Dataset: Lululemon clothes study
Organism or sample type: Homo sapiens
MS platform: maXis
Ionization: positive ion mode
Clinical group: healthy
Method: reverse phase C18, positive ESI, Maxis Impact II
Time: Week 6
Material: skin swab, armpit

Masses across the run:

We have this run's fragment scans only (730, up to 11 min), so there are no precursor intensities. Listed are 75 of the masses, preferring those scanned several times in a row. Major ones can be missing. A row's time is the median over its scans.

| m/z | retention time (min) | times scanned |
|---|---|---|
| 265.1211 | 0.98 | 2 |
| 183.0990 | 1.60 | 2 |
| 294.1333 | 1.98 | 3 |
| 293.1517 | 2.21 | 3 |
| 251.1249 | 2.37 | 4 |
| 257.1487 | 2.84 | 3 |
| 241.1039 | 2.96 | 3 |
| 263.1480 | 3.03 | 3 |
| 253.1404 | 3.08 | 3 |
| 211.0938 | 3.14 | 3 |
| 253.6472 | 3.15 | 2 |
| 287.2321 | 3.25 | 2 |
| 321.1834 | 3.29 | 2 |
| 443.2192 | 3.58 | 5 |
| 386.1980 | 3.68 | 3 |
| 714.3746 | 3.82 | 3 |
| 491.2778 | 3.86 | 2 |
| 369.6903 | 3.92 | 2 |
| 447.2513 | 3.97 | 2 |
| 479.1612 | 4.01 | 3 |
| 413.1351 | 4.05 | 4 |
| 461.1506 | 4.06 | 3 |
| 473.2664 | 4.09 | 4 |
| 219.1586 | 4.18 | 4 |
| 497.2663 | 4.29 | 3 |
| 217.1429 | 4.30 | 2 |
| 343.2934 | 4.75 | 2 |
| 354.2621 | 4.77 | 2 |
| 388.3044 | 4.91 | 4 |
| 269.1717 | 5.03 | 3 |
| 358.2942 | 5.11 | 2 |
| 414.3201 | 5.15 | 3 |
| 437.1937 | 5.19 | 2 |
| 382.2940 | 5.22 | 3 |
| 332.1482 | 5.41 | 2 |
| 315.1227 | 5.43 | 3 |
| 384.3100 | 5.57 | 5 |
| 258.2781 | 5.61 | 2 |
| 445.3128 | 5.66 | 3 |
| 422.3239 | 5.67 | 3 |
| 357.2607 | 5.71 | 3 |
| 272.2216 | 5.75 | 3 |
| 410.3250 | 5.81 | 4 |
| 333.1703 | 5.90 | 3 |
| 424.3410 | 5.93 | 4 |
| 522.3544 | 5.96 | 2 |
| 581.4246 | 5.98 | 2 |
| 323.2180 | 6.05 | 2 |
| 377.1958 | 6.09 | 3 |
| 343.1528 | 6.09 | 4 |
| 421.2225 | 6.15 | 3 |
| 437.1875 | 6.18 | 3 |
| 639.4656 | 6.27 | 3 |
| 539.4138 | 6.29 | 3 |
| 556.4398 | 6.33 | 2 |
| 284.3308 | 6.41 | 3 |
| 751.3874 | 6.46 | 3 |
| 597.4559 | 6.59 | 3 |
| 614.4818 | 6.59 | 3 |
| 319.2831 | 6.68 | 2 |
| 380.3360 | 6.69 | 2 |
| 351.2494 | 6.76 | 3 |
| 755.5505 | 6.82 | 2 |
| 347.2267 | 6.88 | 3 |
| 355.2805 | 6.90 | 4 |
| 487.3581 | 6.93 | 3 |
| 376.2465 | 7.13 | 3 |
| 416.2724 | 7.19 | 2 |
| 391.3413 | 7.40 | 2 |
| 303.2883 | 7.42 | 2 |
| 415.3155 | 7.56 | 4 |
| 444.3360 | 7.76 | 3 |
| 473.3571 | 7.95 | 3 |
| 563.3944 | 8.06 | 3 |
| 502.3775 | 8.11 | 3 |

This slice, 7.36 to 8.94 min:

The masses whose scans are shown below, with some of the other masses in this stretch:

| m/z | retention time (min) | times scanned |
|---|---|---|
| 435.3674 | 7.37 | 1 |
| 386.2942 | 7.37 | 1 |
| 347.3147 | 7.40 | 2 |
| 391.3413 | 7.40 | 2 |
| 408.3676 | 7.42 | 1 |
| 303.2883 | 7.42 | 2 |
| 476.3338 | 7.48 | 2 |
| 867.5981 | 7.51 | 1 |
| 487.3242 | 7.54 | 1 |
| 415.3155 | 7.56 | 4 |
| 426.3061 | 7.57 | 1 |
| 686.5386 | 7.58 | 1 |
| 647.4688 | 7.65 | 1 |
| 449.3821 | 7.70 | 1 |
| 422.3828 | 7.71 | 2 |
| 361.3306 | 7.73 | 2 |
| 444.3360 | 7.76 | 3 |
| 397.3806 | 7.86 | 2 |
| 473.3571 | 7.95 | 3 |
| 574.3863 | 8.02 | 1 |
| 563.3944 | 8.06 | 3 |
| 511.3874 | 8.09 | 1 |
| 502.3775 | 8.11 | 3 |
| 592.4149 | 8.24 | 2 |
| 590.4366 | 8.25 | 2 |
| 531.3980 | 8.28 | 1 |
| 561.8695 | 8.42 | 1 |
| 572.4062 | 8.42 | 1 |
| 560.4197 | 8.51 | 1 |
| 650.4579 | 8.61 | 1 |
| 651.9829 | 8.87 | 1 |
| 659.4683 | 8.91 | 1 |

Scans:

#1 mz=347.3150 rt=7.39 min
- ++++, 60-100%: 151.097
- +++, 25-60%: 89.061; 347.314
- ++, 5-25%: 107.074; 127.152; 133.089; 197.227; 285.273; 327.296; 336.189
[M+H]+ of C20H42O4; a weak lead is 2-[2-(2-tetradecoxyethoxy)ethoxy]ethanol, CCCCCCCCCCCCCCOCCOCCOCCO or something close to it. Estimated probability 0.58. Class: Organooxygen compounds. This scan alone may not settle the call.
Assigned peaks:
- 151.097: C6H15O4+
- 197.227: C14H29+
- 347.314: C20H43O4+ (precursor)

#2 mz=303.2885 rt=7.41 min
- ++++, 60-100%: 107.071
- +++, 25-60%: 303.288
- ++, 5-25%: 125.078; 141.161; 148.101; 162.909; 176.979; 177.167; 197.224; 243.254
Ion C18H39O3+, likely [M+H]+ of C18H38O3; structure open. This scan alone may not settle the call. Estimated probability 0.87.
Structure candidates for C18H38O3 [M+H]+, most likely first:
- 2-(2-tetradecoxyethoxy)ethanol, CCCCCCCCCCCCCCOCCOCCO (41%)
- other (59%)
Assigned peaks:
- 107.071: C4H11O3+
- 197.224: C14H29+
- 303.288: C18H39O3+ (precursor)

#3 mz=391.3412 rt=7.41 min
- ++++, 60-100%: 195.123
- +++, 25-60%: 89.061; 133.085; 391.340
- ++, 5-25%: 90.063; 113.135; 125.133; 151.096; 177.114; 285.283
Ion C22H47O5+, likely [M+H]+ of C22H46O5; structure open. Estimated probability 0.81.
Structure candidates for C22H46O5 [M+H]+, most likely first:
- 2-[2-[2-(2-tetradecoxyethoxy)ethoxy]ethoxy]ethanol, CCCCCCCCCCCCCCOCCOCCOCCOCCO (38%)
- 2-[2-[2-(2-tetradecan-6-yloxyethoxy)ethoxy]ethoxy]ethanol, CCCCCCCCC(CCCCC)OCCOCCOCCOCCO (8%)
- 1-[2-[2-[2-(2-hexoxyethoxy)ethoxy]ethoxy]ethoxy]octane, CCCCCCCCOCCOCCOCCOCCOCCCCCC (6%)
- 2-[2-[2-(2-tetradecan-7-yloxyethoxy)ethoxy]ethoxy]ethanol, CCCCCCCC(CCCCCC)OCCOCCOCCOCCO (5%)
- 1-[2-[2-[2-(2-heptoxyethoxy)ethoxy]ethoxy]ethoxy]heptane, CCCCCCCOCCOCCOCCOCCOCCCCCCC (4%)
- other (39%)
Assigned peaks:
- 125.133: C9H17+
- 151.096: C6H15O4+
- 195.123: C8H19O5+
- 391.340: C22H47O5+ (precursor)

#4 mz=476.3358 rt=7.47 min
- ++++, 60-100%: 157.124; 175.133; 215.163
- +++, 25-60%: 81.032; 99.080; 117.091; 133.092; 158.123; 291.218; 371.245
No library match. No formula scored well.

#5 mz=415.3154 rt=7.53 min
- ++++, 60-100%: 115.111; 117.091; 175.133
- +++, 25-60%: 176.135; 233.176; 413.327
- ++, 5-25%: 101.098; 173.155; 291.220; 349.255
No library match. Tentative formulas, best first: C22H43N2O5+, score 0.19. Small ions: 101.098 C6H13O+.

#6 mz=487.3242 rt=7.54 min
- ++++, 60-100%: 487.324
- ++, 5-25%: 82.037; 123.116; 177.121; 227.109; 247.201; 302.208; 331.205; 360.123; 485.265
Best ion formula, uncertain: C24H48NaO8+. Another ion of the same compound would help confirm this.

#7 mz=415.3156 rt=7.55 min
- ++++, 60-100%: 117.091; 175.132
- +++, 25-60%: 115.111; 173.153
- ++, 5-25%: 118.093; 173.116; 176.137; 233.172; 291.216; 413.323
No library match. Tentative formulas, best first: C22H43N2O5+, score 0.23.

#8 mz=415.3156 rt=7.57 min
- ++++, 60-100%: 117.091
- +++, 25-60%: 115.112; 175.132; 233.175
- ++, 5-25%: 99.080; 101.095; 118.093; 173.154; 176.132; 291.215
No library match. Tentative formulas, best first: C22H43N2O5+, score 0.19.

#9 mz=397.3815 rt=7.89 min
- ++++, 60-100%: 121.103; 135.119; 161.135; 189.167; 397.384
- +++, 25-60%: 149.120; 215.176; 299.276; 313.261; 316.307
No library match. No formula scored well. Small ions: 121.103 C9H13+.

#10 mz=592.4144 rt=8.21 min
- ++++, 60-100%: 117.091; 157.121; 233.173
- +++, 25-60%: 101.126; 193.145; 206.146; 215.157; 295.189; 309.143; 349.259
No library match. No formula scored well.

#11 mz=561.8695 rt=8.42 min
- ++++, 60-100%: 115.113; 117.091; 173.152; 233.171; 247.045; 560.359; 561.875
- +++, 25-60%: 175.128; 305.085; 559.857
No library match. No formula scored well.

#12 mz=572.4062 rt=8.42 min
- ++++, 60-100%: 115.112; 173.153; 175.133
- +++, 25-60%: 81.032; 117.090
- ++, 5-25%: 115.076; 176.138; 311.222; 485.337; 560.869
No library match. No formula scored well.

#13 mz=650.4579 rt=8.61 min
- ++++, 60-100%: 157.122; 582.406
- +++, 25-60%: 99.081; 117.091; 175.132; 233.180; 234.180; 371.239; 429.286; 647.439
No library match. Tentative formulas, best first: C37H64NO8+, score 0.08.

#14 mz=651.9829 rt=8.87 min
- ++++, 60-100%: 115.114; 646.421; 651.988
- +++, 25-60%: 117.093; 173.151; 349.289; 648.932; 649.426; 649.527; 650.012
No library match. No formula scored well. Small ions: 117.093 C6H13O2+.

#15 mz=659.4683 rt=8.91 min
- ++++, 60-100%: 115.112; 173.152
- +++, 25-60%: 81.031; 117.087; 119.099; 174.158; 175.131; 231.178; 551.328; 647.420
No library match. No formula scored well. Small ions: 174.158 C8H20N3O+.

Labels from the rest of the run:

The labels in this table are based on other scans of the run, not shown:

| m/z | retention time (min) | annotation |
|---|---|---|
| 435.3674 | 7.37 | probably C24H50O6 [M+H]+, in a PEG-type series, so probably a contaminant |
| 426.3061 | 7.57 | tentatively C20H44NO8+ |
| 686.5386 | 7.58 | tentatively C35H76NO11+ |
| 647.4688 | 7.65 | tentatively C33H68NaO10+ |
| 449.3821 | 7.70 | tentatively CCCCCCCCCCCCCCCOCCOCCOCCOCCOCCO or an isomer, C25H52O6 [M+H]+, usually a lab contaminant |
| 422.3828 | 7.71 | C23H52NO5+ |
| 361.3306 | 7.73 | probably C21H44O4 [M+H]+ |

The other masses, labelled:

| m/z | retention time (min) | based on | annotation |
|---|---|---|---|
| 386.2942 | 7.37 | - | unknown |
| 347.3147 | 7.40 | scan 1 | tentatively 2-[2-(2-tetradecoxyethoxy)ethoxy]ethanol or an isomer, C20H42O4 [M+H]+, usually a lab contaminant |
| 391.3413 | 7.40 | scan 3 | probably C22H46O5 [M+H]+, in a PEG-type series, so probably a contaminant |
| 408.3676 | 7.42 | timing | probably [M+NH4]+ of the molecule that gives 391.3413 (C22H46O5), in a PEG-type series, so probably a contaminant |
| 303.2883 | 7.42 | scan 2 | probably C18H38O3 [M+H]+, in a PEG-type series, so probably a contaminant |
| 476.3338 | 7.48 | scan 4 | unknown |
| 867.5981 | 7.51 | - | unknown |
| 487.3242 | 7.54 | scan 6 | tentatively C24H48NaO8+ |
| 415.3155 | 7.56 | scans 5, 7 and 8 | unknown |
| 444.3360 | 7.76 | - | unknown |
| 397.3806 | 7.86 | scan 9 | unknown |
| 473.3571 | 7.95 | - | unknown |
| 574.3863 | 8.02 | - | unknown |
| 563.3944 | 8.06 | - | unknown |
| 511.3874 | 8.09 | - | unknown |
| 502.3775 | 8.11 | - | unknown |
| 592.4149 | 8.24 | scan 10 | unknown |
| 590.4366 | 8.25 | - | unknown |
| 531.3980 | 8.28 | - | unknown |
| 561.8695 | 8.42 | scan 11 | unknown |
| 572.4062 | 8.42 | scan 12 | unknown |
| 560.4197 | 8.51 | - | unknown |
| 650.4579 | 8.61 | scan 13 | unknown |
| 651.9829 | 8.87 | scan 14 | unknown |
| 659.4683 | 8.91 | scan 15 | unknown |

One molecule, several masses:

- At 7.40 min, 2 masses probably come from one molecule, C22H46O5, in a PEG-type series, so probably a contaminant: 391.3413 [M+H]+ and 408.3676 [M+NH4]+.